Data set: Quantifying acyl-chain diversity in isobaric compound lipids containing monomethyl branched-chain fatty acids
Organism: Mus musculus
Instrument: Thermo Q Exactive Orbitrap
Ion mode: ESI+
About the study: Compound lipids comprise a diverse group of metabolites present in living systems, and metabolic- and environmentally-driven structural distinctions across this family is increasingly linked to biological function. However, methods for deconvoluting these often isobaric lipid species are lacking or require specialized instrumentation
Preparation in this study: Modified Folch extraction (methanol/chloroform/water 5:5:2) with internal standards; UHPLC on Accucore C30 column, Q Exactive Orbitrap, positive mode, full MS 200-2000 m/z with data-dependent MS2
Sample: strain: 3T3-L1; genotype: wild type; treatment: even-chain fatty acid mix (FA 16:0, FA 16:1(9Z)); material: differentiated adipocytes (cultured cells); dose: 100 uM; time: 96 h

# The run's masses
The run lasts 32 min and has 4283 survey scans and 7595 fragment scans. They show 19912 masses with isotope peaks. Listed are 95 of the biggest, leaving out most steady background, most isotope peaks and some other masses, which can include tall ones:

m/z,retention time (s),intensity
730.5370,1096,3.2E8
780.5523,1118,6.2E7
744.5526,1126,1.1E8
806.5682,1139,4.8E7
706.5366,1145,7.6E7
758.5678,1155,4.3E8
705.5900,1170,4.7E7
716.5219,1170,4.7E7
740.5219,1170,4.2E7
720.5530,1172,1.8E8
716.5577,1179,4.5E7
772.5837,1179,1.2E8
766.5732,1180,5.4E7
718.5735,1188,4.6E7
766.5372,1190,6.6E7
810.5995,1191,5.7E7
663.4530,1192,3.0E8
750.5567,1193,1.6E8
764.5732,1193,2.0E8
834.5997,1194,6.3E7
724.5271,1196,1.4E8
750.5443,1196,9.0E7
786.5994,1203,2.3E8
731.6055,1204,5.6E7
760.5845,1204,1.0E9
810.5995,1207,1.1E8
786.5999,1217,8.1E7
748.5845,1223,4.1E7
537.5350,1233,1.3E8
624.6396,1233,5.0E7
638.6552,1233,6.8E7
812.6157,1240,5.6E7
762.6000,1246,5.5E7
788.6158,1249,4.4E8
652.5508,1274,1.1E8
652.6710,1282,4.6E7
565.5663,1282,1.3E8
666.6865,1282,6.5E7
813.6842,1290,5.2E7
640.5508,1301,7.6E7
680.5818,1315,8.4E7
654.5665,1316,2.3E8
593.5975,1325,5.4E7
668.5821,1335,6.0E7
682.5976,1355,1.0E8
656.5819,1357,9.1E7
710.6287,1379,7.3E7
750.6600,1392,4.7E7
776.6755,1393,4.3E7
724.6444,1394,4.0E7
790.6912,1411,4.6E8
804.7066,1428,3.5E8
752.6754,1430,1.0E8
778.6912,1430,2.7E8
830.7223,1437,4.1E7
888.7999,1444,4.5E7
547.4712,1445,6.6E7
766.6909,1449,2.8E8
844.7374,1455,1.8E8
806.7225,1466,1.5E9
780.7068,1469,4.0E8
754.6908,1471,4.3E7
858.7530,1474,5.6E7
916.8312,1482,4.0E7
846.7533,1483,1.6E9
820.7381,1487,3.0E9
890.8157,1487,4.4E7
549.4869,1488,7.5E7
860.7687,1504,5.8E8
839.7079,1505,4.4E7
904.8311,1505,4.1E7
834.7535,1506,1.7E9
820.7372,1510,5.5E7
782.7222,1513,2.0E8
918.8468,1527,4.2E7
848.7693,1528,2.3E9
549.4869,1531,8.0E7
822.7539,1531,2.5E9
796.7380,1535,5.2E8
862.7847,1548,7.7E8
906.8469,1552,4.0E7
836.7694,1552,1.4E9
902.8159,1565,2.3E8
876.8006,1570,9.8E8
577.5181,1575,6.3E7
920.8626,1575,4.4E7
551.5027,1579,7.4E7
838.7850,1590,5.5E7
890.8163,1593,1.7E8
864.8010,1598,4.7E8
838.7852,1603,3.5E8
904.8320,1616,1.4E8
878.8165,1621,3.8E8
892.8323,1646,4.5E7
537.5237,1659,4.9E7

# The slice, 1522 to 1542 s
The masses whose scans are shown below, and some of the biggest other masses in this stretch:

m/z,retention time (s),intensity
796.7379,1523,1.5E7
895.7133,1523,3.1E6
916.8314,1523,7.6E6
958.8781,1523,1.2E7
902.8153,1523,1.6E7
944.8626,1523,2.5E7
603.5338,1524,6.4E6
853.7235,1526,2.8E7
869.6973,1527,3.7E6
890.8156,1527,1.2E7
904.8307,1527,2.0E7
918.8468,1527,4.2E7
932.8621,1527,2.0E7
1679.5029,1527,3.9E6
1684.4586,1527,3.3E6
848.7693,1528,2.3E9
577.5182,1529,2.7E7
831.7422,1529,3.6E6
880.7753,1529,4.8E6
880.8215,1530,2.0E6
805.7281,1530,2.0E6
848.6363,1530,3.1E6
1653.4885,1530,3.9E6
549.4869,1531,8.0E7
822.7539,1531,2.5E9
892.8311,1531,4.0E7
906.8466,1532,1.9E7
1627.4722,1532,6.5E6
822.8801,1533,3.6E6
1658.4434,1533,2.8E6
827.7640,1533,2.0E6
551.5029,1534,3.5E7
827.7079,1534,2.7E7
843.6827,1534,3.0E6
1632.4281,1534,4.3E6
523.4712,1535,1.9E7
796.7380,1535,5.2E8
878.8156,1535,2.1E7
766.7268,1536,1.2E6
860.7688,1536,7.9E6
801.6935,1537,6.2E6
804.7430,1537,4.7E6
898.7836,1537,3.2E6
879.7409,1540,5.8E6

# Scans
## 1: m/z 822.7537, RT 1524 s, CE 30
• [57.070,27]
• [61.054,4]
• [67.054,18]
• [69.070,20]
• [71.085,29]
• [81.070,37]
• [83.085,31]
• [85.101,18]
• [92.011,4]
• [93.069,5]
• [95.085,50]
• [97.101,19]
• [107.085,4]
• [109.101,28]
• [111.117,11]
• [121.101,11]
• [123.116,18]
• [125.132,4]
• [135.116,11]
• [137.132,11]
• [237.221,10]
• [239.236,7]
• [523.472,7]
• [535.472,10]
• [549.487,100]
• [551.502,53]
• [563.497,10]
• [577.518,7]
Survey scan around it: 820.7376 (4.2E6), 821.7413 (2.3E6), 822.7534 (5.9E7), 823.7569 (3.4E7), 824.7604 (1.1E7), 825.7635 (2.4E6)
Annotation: Lipid: TG 48:1 (C51H96O6, [M+NH4]+).
Fragment ions: m/z 57.070 C4H9+; m/z 67.054 C5H7+; m/z 69.070 C5H9+; m/z 71.085 C5H11+; m/z 81.070 C6H9+; m/z 83.085 C6H11+; m/z 85.101 C6H13+; m/z 93.069 C7H9+; m/z 95.085 C7H11+; m/z 97.101 C7H13+; m/z 107.085 C8H11+; m/z 109.101 C8H13+; m/z 111.117 C8H15+; m/z 121.101 C9H13+; m/z 123.116 C9H15+; m/z 125.132 C9H17+; m/z 135.116 C10H15+; m/z 137.132 C10H17+; m/z 237.221 C16H29O+; m/z 239.236 C16H31O+; m/z 523.472 C33H63O4+; m/z 535.472 C34H63O4+; m/z 549.487 C35H65O4+; m/z 551.502 C35H67O4+; m/z 577.518 C37H69O4+

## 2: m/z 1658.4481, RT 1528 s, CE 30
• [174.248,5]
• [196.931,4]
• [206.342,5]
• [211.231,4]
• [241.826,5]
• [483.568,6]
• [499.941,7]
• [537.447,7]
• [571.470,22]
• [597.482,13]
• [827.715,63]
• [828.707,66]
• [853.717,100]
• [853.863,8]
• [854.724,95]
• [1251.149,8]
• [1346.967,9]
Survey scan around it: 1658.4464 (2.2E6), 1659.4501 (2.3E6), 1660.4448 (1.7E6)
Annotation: Best ion formula, uncertain: C106H193O12+. Another ion of the same compound would help confirm this. Much of the strong signal is not assigned to this ion.

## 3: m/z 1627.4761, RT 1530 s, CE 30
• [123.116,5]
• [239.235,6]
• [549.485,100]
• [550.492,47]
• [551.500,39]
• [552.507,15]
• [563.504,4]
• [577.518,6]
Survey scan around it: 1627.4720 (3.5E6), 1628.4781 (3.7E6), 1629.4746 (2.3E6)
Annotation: Appears at about the same time as scan 1, and the two masses fit one molecule, C51H96O6, as [M+NH4]+ there and [2M+NH4]+ here. The ion is then C102H196NO12+.

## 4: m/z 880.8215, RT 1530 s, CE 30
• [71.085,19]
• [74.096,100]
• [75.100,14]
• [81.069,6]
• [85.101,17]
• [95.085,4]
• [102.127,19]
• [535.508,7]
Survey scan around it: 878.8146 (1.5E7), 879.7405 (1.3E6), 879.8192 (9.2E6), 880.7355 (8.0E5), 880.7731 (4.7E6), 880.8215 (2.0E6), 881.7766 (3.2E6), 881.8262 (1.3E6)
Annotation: Best ion formula, uncertain: C55H108NO6+. What was isolated is the M+2 isotope of that ion. Estimated probability 0.74. The spectrum may be mixed.

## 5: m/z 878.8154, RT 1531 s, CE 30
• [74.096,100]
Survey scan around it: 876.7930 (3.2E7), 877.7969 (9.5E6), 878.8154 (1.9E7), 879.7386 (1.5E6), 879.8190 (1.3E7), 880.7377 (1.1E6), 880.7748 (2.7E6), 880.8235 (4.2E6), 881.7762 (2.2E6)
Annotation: Best ion formula, uncertain: C55H108NO6+. Estimated probability 0.84.

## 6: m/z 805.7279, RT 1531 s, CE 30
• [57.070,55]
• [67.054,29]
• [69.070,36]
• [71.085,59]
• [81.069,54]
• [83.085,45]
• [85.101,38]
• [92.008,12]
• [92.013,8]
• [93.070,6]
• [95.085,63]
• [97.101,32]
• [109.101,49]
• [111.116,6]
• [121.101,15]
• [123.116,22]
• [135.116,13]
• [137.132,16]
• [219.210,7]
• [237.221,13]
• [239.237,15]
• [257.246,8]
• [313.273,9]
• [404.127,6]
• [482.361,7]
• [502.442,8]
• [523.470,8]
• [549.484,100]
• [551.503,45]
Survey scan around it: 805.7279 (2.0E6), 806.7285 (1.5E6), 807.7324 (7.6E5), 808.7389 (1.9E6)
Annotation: Appears at about the same time as scan 1, and together they fit one molecule, C51H96O6, as [M+NH4]+ there and [M+H]+ here. That would make the ion C51H97O6+.
Fragment ions: m/z 57.070 C4H9+; m/z 67.054 C5H7+; m/z 69.070 C5H9+; m/z 71.085 C5H11+; m/z 81.069 C6H9+; m/z 83.085 C6H11+; m/z 85.101 C6H13+; m/z 93.070 C7H9+; m/z 95.085 C7H11+; m/z 97.101 C7H13+; m/z 109.101 C8H13+; m/z 111.116 C8H15+; m/z 121.101 C9H13+; m/z 123.116 C9H15+; m/z 135.116 C10H15+; m/z 137.132 C10H17+; m/z 219.210 C16H27+; m/z 237.221 C16H29O+; m/z 239.237 C16H31O+; m/z 313.273 C19H37O3+; m/z 523.470 C33H63O4+; m/z 551.503 C35H67O4+

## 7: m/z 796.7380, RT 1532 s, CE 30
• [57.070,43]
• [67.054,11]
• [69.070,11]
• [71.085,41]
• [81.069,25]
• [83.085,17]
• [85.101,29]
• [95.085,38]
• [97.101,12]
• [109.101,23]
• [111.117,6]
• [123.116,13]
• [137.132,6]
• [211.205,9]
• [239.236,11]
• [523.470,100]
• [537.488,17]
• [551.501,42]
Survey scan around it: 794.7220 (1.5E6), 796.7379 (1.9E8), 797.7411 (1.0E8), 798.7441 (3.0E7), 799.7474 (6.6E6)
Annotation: Level 3: TG 46:0 | C49H94O6 | [M+NH4]+. Only the total of carbons and double bonds is known.
Fragment ions: m/z 57.070 C4H9+; m/z 67.054 C5H7+; m/z 69.070 C5H9+; m/z 71.085 C5H11+; m/z 81.069 C6H9+; m/z 83.085 C6H11+; m/z 85.101 C6H13+; m/z 95.085 C7H11+; m/z 97.101 C7H13+; m/z 109.101 C8H13+; m/z 111.117 C8H15+; m/z 123.116 C9H15+; m/z 137.132 C10H17+; m/z 211.205 C14H27O+; m/z 239.236 C16H31O+; m/z 523.470 C33H63O4+; m/z 537.488 C34H65O4+; m/z 551.501 C35H67O4+

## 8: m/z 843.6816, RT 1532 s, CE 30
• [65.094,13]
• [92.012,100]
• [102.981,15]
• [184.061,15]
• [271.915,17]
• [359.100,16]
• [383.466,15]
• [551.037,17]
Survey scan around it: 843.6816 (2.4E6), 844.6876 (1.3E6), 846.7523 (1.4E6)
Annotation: Appears at about the same time as scan 1, and together they fit one molecule, C51H96O6, as [M+NH4]+ there and [M+K]+ here. That would make the ion C51H96KO6+.

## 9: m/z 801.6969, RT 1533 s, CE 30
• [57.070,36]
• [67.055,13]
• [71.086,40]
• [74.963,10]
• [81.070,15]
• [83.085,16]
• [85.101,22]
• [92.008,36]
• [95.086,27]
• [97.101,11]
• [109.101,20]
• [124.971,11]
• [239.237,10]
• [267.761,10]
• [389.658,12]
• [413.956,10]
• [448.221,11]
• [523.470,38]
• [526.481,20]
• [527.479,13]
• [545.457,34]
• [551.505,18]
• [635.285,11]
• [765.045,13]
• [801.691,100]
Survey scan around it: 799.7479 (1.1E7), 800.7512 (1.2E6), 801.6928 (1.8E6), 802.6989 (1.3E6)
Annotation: Elutes with scan 7, and together they fit one molecule, C49H94O6, as [M+NH4]+ there and [M+Na]+ here. The ion is then C49H94NaO6+.
Fragment ions: m/z 57.070 C4H9+; m/z 67.055 C5H7+; m/z 71.086 C5H11+; m/z 81.070 C6H9+; m/z 83.085 C6H11+; m/z 85.101 C6H13+; m/z 95.086 C7H11+; m/z 97.101 C7H13+; m/z 109.101 C8H13+; m/z 239.237 C16H31O+; m/z 527.479 C34H64NaO2+; m/z 801.691 C49H94NaO6+ (precursor)

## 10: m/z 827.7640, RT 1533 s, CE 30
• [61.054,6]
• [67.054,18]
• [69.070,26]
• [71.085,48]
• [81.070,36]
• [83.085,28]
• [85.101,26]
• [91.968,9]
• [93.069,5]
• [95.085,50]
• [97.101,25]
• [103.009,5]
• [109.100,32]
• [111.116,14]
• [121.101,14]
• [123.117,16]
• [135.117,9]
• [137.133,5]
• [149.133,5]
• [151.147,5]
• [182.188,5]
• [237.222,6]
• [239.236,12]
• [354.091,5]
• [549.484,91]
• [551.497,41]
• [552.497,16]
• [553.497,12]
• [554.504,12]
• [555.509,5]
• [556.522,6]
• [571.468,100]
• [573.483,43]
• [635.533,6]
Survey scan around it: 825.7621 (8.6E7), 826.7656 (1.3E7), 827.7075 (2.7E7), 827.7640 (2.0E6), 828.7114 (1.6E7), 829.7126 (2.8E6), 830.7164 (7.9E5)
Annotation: By mass alone: 123.117 C9H15+, 121.101 C9H13+, 111.116 C8H15+, 109.100 C8H13+, 97.101 C7H13+, 95.085 C7H11+, 93.069 C7H9+, 85.101 C6H13+, 83.085 C6H11+, 81.070 C6H9+, 71.085 C5H11+, 69.070 C5H9+, 67.054 C5H7+. The spectrum may be mixed.

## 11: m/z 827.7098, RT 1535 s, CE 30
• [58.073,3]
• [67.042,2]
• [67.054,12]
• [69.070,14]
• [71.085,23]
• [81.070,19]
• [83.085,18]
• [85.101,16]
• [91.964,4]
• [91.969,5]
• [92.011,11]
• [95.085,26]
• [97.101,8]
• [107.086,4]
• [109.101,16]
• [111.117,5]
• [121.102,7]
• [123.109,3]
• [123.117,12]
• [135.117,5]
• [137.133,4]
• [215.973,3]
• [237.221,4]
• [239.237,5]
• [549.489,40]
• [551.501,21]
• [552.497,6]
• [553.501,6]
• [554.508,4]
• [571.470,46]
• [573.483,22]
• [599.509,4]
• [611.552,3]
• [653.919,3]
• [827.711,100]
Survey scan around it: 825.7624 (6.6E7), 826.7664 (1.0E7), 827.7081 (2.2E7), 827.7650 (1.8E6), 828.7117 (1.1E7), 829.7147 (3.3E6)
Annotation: Comes out with scan 1, and together they fit one molecule, C51H96O6, as [M+NH4]+ there and [M+Na]+ here. So this ion is probably C51H96NaO6+.
Fragment ions: m/z 67.054 C5H7+; m/z 69.070 C5H9+; m/z 71.085 C5H11+; m/z 81.070 C6H9+; m/z 83.085 C6H11+; m/z 85.101 C6H13+; m/z 95.085 C7H11+; m/z 97.101 C7H13+; m/z 107.086 C8H11+; m/z 109.101 C8H13+; m/z 111.117 C8H15+; m/z 121.102 C9H13+; m/z 123.117 C9H15+; m/z 135.117 C10H15+; m/z 137.133 C10H17+; m/z 237.221 C16H29O+; m/z 239.237 C16H31O+; m/z 571.470 C35H64NaO4+; m/z 573.483 C35H66NaO4+; m/z 827.711 C51H96NaO6+ (precursor)

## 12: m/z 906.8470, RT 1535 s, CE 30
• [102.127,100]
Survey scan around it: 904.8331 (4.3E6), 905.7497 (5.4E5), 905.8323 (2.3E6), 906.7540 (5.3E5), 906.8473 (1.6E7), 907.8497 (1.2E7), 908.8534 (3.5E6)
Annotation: Best ion formula, uncertain: C57H112NO6+. Estimated probability 0.84. Likely class: Glycerolipids.

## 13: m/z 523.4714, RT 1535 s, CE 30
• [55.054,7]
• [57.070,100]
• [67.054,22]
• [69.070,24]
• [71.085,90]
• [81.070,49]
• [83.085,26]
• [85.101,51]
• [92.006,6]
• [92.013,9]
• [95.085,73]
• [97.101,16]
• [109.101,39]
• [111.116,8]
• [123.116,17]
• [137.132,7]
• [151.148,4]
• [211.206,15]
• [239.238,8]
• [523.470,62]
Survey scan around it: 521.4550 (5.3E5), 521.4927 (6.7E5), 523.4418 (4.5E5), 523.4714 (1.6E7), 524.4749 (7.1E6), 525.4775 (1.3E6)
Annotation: Comes out with scan 7, which has this ion among its fragments, so it may be a piece formed before the scan. From this scan alone: Ion formula C33H63O4+; adduct and structure open. Estimated probability 1.00. Likely class: Glycerolipids.
Fragment ions: m/z 55.054 C4H7+; m/z 57.070 C4H9+; m/z 67.054 C5H7+; m/z 69.070 C5H9+; m/z 71.085 C5H11+; m/z 81.070 C6H9+; m/z 83.085 C6H11+; m/z 85.101 C6H13+; m/z 95.085 C7H11+; m/z 97.101 C7H13+; m/z 109.101 C8H13+; m/z 111.116 C8H15+; m/z 123.116 C9H15+; m/z 137.132 C10H17+; m/z 151.148 C11H19+; m/z 211.206 C14H27O+; m/z 523.470 C33H63O4+ (precursor)

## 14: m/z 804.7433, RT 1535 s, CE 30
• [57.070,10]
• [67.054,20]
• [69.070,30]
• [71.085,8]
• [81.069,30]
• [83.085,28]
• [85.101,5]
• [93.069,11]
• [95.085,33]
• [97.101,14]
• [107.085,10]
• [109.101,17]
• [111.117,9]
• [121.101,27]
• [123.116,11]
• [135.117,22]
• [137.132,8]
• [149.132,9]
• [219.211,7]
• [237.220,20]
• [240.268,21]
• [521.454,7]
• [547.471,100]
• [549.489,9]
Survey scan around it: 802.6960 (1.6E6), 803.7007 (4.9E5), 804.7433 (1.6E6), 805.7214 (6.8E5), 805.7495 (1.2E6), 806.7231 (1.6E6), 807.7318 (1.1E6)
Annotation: Ion formula C51H98NO5+; adduct and structure open. Estimated probability 0.92.
Fragment ions: m/z 57.070 C4H9+; m/z 67.054 C5H7+; m/z 69.070 C5H9+; m/z 71.085 C5H11+; m/z 81.069 C6H9+; m/z 83.085 C6H11+; m/z 85.101 C6H13+; m/z 93.069 C7H9+; m/z 95.085 C7H11+; m/z 97.101 C7H13+; m/z 107.085 C8H11+; m/z 109.101 C8H13+; m/z 111.117 C8H15+; m/z 121.101 C9H13+; m/z 123.116 C9H15+; m/z 135.117 C10H15+; m/z 137.132 C10H17+; m/z 149.132 C11H17+; m/z 219.211 C16H27+; m/z 237.220 C16H29O+; m/z 240.268 C16H34N+; m/z 521.454 C33H61O4+; m/z 547.471 C35H63O4+

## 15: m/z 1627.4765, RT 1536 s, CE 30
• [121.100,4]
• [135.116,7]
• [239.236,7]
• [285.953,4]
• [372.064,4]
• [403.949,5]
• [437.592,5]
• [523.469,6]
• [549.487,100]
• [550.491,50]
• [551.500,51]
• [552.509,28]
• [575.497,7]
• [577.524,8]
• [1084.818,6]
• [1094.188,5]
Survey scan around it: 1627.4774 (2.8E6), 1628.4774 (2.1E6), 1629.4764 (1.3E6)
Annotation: This mass peaks at the same time as that of scan 1, and the two masses fit one molecule, C51H96O6, as [M+NH4]+ there and [2M+NH4]+ here. So this ion is probably C102H196NO12+.

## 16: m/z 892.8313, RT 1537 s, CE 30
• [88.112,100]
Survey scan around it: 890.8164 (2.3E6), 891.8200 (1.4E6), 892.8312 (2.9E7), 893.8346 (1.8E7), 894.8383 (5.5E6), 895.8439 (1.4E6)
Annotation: Best ion formula, uncertain: C56H110NO6+. Estimated probability 0.77.

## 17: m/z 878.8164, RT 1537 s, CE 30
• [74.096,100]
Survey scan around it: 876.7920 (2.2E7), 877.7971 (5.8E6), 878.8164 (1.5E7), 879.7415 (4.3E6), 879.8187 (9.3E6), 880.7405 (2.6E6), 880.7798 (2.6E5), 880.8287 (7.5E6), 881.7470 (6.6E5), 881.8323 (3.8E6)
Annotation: Best ion formula, uncertain: C55H108NO6+. Estimated probability 0.83.

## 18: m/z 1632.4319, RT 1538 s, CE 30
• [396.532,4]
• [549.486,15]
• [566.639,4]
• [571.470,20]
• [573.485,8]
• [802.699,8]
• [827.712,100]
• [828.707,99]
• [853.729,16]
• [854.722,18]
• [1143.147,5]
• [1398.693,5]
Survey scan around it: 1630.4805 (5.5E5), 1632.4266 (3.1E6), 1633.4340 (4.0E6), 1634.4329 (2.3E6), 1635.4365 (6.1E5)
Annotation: Ion formula C102H192NaO12+; adduct and structure open. Another ion of the same compound would help confirm this. Much of the strong signal is not assigned to this ion.

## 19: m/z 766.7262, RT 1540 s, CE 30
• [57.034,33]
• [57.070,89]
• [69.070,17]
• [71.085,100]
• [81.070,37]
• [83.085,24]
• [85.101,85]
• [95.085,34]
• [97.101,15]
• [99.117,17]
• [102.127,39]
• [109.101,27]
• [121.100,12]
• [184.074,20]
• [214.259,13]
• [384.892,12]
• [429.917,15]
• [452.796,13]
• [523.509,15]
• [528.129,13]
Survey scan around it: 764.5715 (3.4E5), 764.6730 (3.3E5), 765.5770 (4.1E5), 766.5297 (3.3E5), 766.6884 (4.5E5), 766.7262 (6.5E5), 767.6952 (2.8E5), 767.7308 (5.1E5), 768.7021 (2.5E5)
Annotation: Ion formula C48H96NO5+; adduct and structure open. Estimated probability 0.93. Likely class: Glycerolipids.
Fragment ions: m/z 57.034 C3H5O+; m/z 57.070 C4H9+; m/z 69.070 C5H9+; m/z 71.085 C5H11+; m/z 81.070 C6H9+; m/z 83.085 C6H11+; m/z 85.101 C6H13+; m/z 95.085 C7H11+; m/z 97.101 C7H13+; m/z 99.117 C7H15+; m/z 109.101 C8H13+; m/z 121.100 C9H13+

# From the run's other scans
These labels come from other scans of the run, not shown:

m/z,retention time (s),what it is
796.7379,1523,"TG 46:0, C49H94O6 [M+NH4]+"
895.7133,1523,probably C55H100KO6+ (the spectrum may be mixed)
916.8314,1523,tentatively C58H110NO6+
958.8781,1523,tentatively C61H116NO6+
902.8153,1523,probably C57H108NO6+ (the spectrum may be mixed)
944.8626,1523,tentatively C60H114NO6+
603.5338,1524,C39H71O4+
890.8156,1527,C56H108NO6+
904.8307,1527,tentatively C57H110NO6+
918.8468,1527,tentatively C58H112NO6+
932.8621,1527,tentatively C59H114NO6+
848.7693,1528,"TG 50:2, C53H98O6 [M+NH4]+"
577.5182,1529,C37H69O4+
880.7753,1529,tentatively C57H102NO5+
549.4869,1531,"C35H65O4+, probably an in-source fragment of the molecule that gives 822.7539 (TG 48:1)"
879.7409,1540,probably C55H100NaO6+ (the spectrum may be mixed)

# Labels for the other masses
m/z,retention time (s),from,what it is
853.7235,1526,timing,probably [M+Na]+ of the molecule that gives 848.7693 (TG 50:2)
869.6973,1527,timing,probably [M+K]+ of the molecule that gives 848.7693 (TG 50:2)
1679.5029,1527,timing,probably [2M+NH4]+ of the molecule that gives 848.7693 (TG 50:2)
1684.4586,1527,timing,probably [2M+Na]+ of the molecule that gives 848.7693 (TG 50:2)
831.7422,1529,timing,probably [M+H]+ of the molecule that gives 848.7693 (TG 50:2)
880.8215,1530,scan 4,perhaps an isotope peak of C55H108NO6+
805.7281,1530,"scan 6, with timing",probably [M+H]+ of the molecule that gives 822.7539 (TG 48:1)
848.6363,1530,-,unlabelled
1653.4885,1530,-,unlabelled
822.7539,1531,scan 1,"TG 48:1, C51H96O6 [M+NH4]+"
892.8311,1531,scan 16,tentatively C56H110NO6+
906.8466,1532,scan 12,tentatively C57H112NO6+
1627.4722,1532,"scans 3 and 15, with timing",probably [2M+NH4]+ of the molecule that gives 822.7539 (TG 48:1)
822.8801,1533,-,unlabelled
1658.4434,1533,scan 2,tentatively C106H193O12+ (the spectrum may be mixed)
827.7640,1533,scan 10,unlabelled
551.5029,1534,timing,probably an in-source fragment of the molecule that gives 822.7539 (TG 48:1)
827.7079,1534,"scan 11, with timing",probably [M+Na]+ of the molecule that gives 822.7539 (TG 48:1)
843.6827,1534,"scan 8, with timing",probably [M+K]+ of the molecule that gives 822.7539 (TG 48:1)
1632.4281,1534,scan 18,probably C102H192NaO12+ (the spectrum may be mixed)
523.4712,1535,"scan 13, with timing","C33H63O4+, probably an in-source fragment of the molecule that gives 796.7380 (TG 46:0)"
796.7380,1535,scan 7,"TG 46:0, C49H94O6 [M+NH4]+"
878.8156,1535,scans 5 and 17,tentatively C55H108NO6+
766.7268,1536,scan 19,C48H96NO5+
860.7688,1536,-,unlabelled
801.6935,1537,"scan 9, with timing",probably [M+Na]+ of the molecule that gives 796.7380 (TG 46:0)
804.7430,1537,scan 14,C51H98NO5+
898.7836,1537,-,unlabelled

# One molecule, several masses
- At 1528 s, 6 masses probably come from one molecule, TG 50:2 (C53H98O6): 848.7693 [M+NH4]+, 831.7422 [M+H]+, 853.7235 [M+Na]+, 869.6973 [M+K]+, 1684.4586 [2M+Na]+ and 1679.5029 [2M+NH4]+.
- At 1531 s, 7 masses probably come from one molecule, TG 48:1 (C51H96O6): 822.7539 [M+NH4]+, 805.7281 [M+H]+, 827.7079 [M+Na]+, 843.6827 [M+K]+, 1627.4722 [2M+NH4]+, 549.4869 fragment and 551.5029 fragment.
- At 1535 s, 3 masses probably come from one molecule, TG 46:0 (C49H94O6): 796.7380 [M+NH4]+, 801.6935 [M+Na]+ and 523.4712 fragment.